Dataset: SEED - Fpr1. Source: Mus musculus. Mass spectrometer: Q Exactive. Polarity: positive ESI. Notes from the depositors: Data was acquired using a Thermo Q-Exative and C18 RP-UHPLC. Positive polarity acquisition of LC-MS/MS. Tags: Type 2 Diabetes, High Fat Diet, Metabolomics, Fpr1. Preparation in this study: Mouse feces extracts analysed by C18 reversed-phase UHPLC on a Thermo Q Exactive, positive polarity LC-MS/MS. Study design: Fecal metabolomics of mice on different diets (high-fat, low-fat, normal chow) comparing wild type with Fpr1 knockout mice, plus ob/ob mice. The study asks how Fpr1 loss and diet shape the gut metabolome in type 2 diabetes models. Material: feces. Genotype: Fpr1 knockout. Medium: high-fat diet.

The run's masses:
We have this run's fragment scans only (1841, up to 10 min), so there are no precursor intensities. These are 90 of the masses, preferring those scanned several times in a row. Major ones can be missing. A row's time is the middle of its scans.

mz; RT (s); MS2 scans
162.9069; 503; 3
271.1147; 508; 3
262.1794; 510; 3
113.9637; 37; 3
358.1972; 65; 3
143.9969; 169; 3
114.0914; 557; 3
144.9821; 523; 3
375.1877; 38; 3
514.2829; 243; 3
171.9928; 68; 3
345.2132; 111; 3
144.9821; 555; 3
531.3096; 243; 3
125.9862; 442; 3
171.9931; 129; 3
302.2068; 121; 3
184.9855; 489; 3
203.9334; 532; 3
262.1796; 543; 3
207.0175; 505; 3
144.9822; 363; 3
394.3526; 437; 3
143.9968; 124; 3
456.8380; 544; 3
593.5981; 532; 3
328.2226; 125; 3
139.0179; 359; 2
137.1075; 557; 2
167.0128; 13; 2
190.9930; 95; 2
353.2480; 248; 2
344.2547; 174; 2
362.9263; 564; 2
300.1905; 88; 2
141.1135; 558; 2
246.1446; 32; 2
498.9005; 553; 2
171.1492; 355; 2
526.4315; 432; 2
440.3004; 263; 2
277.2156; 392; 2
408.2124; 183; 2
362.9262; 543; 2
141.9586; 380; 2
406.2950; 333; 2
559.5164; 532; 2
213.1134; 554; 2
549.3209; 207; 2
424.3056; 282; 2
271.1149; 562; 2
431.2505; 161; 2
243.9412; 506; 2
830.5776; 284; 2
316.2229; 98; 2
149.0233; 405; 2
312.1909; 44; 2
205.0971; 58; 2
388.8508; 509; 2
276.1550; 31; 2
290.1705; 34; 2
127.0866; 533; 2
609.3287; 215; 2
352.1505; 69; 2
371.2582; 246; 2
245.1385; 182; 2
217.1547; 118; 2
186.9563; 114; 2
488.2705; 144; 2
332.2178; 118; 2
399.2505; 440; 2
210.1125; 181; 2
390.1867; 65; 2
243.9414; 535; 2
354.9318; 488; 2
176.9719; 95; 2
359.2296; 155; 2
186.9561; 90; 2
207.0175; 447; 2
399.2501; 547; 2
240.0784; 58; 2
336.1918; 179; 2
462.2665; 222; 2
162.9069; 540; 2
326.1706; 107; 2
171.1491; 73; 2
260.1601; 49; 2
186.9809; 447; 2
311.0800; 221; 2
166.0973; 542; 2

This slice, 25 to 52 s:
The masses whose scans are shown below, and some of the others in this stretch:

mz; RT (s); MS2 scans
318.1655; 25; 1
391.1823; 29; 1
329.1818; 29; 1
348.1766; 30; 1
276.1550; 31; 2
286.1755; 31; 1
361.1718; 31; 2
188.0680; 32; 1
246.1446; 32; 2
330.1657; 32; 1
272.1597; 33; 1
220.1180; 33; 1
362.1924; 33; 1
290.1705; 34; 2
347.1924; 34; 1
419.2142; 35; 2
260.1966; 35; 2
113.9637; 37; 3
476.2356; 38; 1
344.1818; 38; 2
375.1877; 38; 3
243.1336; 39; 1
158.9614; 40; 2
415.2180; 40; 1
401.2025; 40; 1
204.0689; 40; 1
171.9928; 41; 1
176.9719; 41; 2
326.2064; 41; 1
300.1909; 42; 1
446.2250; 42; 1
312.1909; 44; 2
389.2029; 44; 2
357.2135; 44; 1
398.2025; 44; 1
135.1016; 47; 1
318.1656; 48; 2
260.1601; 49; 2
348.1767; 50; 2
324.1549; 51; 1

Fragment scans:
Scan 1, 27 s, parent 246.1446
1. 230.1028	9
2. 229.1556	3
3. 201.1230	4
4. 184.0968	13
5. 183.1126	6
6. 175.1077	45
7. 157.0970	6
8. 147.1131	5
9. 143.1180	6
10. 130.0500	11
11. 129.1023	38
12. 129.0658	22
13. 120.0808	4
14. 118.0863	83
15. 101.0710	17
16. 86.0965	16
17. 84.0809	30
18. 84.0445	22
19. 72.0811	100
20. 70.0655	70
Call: Fragment formulas: 118.0863 C5H12NO2+, 72.0811 C4H10N+, 70.0655 C4H8N+. Tentatively Ala-Gly-Val, CC(N)C(=O)NCC(=O)NC(C(=O)O)C(C)C or a related isomer (C10H19N3O4, [M+H]+).

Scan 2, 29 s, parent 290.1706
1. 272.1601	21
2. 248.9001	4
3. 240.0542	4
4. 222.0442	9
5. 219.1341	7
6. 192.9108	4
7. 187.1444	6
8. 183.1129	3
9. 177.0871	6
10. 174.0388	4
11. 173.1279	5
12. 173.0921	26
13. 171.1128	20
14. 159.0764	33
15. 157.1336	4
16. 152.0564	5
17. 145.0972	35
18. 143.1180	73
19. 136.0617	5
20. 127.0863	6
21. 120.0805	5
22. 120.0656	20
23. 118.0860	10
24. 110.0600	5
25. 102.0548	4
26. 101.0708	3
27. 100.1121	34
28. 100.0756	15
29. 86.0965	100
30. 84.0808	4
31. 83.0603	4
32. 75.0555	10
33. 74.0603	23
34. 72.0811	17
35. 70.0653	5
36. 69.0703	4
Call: Peaks explained: 143.1180 C7H15N2O+, 86.0965 C5H12N+. Ion C12H24N3O5+, likely [M+H]+ of C12H23N3O5; structure open.

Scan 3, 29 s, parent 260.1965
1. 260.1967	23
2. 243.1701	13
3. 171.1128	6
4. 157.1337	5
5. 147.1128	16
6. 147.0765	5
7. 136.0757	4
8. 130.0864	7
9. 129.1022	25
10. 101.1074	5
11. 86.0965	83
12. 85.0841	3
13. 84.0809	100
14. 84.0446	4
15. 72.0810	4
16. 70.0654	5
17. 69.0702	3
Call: Assigned product ions: 86.0965 C5H12N+, 84.0809 C5H10N+. Ion C12H26N3O3+, likely [M+H]+ of C12H25N3O3; structure open. Likely class: Carboxylic acids and derivatives.
Structure candidates for C12H25N3O3 [M+H]+, most likely first:
  isoleucyl-lysine, CCC(C)C(N)C(=O)NC(CCCCN)C(=O)O: 0.17
  leucyllysine, CC(C)CC(N)C(=O)NC(CCCCN)C(=O)O: 0.10
  H-Lys-Leu-OH, CC(C)CC(NC(=O)C(N)CCCCN)C(=O)O: 0.04
  Lysyl-Isoleucine, CCC(C)C(NC(=O)C(N)CCCCN)C(=O)O: 0.04
  other: 0.65

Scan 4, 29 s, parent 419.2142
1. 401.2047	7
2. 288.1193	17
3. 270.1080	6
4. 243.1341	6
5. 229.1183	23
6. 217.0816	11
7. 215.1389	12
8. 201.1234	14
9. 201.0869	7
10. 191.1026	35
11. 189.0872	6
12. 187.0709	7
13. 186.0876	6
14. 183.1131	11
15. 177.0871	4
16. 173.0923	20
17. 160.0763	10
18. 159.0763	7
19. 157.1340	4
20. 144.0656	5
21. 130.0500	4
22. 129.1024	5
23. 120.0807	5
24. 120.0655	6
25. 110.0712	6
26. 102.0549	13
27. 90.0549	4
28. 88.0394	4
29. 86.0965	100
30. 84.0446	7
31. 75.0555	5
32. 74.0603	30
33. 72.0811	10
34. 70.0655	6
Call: Ion C17H31N4O8+, likely [M+H]+ of C17H30N4O8; structure open. Likely class: Polypeptides.
Structure candidates for C17H30N4O8 [M+H]+, most likely first:
  CC(C)CC(N)C(=O)NC(CC(=O)O)C(=O)NC(C(=O)NC(C)C(=O)O)C(C)O (in silico): 0.13
  CCC(C)C(N)C(=O)NC(CC(=O)O)C(=O)NC(C(=O)NC(C)C(=O)O)C(C)O (in silico): 0.03
  other: 0.84

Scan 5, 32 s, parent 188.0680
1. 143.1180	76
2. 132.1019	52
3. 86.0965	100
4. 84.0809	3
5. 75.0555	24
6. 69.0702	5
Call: Fragments with one fitting formula: 75.0555 C2H7N2O+.

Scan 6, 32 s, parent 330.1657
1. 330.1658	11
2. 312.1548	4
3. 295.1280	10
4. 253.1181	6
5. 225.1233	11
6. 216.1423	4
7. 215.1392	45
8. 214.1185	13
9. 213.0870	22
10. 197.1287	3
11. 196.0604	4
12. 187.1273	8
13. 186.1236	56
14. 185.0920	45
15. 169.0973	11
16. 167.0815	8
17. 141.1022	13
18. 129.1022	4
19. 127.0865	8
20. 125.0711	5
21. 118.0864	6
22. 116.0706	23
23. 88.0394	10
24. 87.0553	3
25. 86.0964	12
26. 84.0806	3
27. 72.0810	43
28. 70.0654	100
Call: Assigned product ions: 215.1392 C10H19N2O3+, 186.1236 C8H16N3O2+, 185.0920 C8H13N2O3+, 116.0706 C5H10NO2+, 72.0810 C4H10N+, 70.0654 C4H8N+. Ion formula C14H24N3O6+; adduct and structure open. Likely class: Carboxylic acids and derivatives.

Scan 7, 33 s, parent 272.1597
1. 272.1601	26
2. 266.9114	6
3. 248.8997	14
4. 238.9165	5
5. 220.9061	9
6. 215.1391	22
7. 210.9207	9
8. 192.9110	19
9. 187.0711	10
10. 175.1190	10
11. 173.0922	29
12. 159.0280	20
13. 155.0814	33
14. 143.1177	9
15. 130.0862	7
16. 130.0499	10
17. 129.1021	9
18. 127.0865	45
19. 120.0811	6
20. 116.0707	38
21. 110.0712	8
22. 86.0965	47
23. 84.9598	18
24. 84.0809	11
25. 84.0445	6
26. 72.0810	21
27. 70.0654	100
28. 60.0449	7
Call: Comes out with scan 2, and the two masses fit one molecule, C12H23N3O5, as [M+H]+ there and [M+H-H2O]+ here. That would make the ion C12H22N3O4+.
Structure candidates for C12H21N3O4 [M+H]+, most likely first:
  Gly-Pro-Val, CC(C)C(NC(=O)C1CCCN1C(=O)CN)C(=O)O: 0.14
  other: 0.86

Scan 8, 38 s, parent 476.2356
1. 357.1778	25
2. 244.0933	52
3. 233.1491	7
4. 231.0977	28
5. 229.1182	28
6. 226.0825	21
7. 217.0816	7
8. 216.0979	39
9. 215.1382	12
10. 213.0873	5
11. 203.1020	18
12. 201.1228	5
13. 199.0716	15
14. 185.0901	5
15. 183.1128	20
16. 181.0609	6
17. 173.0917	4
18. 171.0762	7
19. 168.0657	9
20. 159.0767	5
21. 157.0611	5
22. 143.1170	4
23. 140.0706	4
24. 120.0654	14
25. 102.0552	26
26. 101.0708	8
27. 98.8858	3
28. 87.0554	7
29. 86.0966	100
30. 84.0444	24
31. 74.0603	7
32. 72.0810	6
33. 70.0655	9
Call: Tentative composition C19H34N5O9+. Another ion of the same compound would help confirm this.

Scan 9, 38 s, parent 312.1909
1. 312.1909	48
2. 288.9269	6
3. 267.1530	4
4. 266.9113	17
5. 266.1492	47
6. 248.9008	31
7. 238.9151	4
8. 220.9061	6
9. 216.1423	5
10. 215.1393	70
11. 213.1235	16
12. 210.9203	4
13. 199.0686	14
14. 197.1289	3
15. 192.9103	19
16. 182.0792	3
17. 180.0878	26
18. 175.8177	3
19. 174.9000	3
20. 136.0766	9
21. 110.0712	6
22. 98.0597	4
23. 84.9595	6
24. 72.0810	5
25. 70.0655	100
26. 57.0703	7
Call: Precursor loses C2H6O to 266.1492. Fragments with one fitting formula: 110.0712 C5H8N3+, 70.0655 C4H8N+, 57.0703 C4H9+. Often a marker: 70.0655 (proline immonium); isomers are possible. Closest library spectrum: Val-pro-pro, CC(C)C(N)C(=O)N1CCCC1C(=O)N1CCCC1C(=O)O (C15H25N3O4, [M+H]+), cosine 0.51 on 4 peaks; too weak to name it.

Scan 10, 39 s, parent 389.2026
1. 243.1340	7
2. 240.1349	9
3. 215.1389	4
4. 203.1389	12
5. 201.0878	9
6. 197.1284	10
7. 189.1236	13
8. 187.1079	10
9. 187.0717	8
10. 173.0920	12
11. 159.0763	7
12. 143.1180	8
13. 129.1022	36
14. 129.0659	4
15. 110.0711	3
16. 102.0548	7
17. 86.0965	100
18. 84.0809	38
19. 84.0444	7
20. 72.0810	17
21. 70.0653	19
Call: Ion C16H29N4O7+, likely [M+H]+ of C16H28N4O7; structure open. This scan alone may not settle the call.

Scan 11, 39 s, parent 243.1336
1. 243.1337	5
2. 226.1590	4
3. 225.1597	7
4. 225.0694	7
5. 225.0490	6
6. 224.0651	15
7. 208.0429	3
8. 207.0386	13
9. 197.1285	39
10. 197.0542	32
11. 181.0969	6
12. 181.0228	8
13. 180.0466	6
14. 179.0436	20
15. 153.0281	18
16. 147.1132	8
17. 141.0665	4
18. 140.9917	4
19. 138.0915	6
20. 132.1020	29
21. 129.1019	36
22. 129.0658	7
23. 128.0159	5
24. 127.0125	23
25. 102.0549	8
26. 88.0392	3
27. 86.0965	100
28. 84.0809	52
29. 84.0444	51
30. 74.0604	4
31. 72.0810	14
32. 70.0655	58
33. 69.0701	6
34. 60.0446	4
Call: Precursor loses CH2O2 to 197.1285. Assigned ions: 197.1285 C10H17N2O2+, 129.1019 C6H13N2O+, 86.0965 C5H12N+, 84.0809 C5H10N+, 84.0444 C4H6NO+, 70.0655 C4H8N+. Ion C11H19N2O4+, likely [M+H]+ of C11H18N2O4; structure open. Likely class: Carboxylic acids and derivatives.
Structure candidates for C11H18N2O4 [M+H]+, most likely first:
  Pyroglutamylleucine, CC(C)CC(NC(=O)C1CCC(=O)N1)C(=O)O: 0.11
  PyroglutamylIsoleucine, CCC(C)C(NC(=O)C1CCC(=O)N1)C(=O)O: 0.04
  CC1OC(=O)C(C(C)C)N(C)C(=O)CNC1=O (in silico): 0.04
  CC=C(NC=O)C(=O)NC(CC(C)C)C(=O)O (in silico): 0.03
  other: 0.78

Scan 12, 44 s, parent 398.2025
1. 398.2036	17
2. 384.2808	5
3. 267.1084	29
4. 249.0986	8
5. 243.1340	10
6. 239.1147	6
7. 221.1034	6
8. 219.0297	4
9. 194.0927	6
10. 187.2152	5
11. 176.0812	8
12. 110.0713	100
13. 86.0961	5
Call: Tentatively CC(C)CC(NC(=O)C(CCC(=O)O)NC(=O)C(N)Cc1cnc[nH]1)C(=O)O or a related isomer (C17H27N5O6, [M+H]+). Likely class: Polypeptides.
Structure candidates for C17H27N5O6 [M+H]+, most likely first:
  CC(C)CC(NC(=O)C(CCC(=O)O)NC(=O)C(N)Cc1cnc[nH]1)C(=O)O: 0.09
  CCC(C)C(NC(=O)C(CCC(=O)O)NC(=O)C(N)Cc1cnc[nH]1)C(=O)O: 0.06
  other: 0.85

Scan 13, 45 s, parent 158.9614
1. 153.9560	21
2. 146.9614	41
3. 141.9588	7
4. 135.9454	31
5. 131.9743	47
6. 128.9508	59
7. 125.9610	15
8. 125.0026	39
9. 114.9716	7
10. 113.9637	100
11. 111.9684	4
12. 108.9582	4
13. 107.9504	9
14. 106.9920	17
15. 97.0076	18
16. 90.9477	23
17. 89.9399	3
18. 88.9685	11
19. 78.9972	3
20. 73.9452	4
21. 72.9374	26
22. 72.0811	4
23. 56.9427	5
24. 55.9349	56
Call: Likely salt cluster ion.

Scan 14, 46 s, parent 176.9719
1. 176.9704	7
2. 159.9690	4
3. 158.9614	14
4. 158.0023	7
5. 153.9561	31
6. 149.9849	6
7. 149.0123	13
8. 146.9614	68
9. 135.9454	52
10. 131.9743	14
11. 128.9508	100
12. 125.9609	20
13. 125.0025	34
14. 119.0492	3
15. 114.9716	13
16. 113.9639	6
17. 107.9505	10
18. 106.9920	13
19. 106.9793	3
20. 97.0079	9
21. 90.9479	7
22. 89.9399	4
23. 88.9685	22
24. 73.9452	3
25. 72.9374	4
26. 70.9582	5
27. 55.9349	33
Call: Likely inorganic or metal-containing ion.

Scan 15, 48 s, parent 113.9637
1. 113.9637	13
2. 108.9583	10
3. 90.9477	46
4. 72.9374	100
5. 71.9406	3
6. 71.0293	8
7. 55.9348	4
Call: Likely iron adduct ion: FeC2H4NO+.

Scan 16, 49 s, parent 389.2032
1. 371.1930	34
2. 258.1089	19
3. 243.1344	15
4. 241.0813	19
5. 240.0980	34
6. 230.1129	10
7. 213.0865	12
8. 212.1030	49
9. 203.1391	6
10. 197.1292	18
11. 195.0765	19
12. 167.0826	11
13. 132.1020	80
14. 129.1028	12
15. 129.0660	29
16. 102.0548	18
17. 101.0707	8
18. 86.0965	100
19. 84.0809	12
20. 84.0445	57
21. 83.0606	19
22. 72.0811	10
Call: Precursor loses H2O to 371.1930. Tentatively Gln-Glu-Leu, CC(C)CC(NC(=O)C(CCC(=O)O)NC(=O)C(N)CCC(N)=O)C(=O)O or a related isomer (C16H28N4O7, [M+H]+). Likely class: Carboxylic acids and derivatives.
Structure candidates for C16H28N4O7 [M+H]+, most likely first:
  Gln-Glu-Leu, CC(C)CC(NC(=O)C(CCC(=O)O)NC(=O)C(N)CCC(N)=O)C(=O)O: 0.34
  Gln-Glu-Ile, CCC(C)C(NC(=O)C(CCC(=O)O)NC(=O)C(N)CCC(N)=O)C(=O)O: 0.09
  Glu-Gln-Leu, CC(C)CC(NC(=O)C(CCC(N)=O)NC(=O)C(N)CCC(=O)O)C(=O)O: 0.08
  other: 0.49

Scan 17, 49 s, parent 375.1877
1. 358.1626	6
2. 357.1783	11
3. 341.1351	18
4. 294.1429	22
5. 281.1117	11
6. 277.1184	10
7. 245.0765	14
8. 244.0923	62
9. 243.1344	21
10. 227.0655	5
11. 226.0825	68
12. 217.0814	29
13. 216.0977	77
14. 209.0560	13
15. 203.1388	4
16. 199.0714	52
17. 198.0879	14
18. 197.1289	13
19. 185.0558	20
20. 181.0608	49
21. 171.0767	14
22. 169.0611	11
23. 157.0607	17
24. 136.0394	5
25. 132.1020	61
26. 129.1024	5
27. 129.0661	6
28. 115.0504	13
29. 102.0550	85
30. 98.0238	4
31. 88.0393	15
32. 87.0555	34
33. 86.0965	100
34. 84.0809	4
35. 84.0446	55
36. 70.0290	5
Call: Precursor loses H2O to 357.1783. Tentatively Asn-Glu-Ile, CCC(C)C(NC(=O)C(CCC(=O)O)NC(=O)C(N)CC(N)=O)C(=O)O or a related isomer (C15H26N4O7, [M+H]+). Likely class: Polypeptides.
Structure candidates for C15H26N4O7 [M+H]+, most likely first:
  Asn-Glu-Ile, CCC(C)C(NC(=O)C(CCC(=O)O)NC(=O)C(N)CC(N)=O)C(=O)O: 0.34
  Asn-Glu-Leu, CC(C)CC(NC(=O)C(CCC(=O)O)NC(=O)C(N)CC(N)=O)C(=O)O: 0.03
  other: 0.63

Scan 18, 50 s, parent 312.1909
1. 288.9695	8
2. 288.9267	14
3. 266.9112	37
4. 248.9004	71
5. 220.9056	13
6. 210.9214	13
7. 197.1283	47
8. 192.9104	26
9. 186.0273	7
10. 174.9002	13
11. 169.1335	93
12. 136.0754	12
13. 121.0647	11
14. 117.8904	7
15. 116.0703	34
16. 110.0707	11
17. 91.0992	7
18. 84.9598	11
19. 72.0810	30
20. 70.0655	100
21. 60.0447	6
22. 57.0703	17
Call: Fragments: 169.1335 C9H17N2O+, 70.0655 C4H8N+. Tentatively Val-pro-pro, CC(C)C(N)C(=O)N1CCCC1C(=O)N1CCCC1C(=O)O or a related isomer (C15H25N3O4, [M+H]+).
Structure candidates for C15H25N3O4 [M+H]+, most likely first:
  Val-pro-pro, CC(C)C(N)C(=O)N1CCCC1C(=O)N1CCCC1C(=O)O: 0.44
  Pro-Val-Pro, CC(C)C(NC(=O)C1CCCN1)C(=O)N1CCCC1C(=O)O: 0.03
  other: 0.53

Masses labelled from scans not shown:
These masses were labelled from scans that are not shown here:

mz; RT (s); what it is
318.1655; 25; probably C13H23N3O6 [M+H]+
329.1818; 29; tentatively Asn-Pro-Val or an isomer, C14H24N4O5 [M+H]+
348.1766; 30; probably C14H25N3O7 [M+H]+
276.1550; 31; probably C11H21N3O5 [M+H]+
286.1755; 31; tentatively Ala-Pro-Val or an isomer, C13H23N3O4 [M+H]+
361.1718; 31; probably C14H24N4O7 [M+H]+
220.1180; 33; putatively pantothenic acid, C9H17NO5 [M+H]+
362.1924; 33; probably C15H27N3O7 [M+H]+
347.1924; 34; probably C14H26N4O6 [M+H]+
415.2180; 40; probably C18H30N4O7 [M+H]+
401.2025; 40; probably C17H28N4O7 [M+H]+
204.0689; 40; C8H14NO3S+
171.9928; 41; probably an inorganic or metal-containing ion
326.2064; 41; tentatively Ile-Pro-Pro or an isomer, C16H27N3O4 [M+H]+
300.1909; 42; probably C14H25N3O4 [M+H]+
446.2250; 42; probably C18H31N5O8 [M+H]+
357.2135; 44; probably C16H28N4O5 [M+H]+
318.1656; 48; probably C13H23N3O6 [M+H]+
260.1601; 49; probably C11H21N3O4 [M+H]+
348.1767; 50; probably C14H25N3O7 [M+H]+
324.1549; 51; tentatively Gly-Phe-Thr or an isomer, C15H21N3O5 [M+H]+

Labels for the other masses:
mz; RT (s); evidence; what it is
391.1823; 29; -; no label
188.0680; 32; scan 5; no label
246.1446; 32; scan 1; tentatively Ala-Gly-Val or an isomer, C10H19N3O4 [M+H]+
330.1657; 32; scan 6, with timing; probably [M+H-NH3]+ of the molecule that gives 347.1924 (C14H26N4O6)
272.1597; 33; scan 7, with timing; probably [M+H-H2O]+ of the molecule that gives 290.1705 (C12H23N3O5)
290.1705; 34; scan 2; probably C12H23N3O5 [M+H]+
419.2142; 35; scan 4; probably C17H30N4O8 [M+H]+
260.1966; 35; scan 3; probably C12H25N3O3 [M+H]+
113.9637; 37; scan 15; probably an iron adduct ion
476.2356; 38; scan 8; tentatively C19H34N5O9+
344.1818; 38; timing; probably [M+H-H2O]+ of the molecule that gives 362.1924 (C15H27N3O7)
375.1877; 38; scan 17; tentatively Asn-Glu-Ile or an isomer, C15H26N4O7 [M+H]+
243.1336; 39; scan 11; probably C11H18N2O4 [M+H]+
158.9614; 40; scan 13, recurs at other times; probably a salt cluster ion (perhaps background, or a peak's tail)
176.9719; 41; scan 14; probably an inorganic or metal-containing ion
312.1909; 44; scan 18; tentatively Val-pro-pro or an isomer, C15H25N3O4 [M+H]+
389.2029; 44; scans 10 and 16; tentatively Gln-Glu-Leu or an isomer, C16H28N4O7 [M+H]+
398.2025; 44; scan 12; tentatively CC(C)CC(NC(=O)C(CCC(=O)O)NC(=O)C(N)Cc1cnc[nH]1)C(=O)O or an isomer, C17H27N5O6 [M+H]+
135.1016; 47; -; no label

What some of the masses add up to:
- At 33 s, 2 masses probably come from one molecule, C15H27N3O7: 362.1924 [M+H]+ and 344.1818 [M+H-H2O]+.
- At 34 s, 2 masses probably come from one molecule, C12H23N3O5: 290.1705 [M+H]+ and 272.1597 [M+H-H2O]+.
- At 34 s, 2 masses probably come from one molecule, C14H26N4O6: 347.1924 [M+H]+ and 330.1657 [M+H-NH3]+.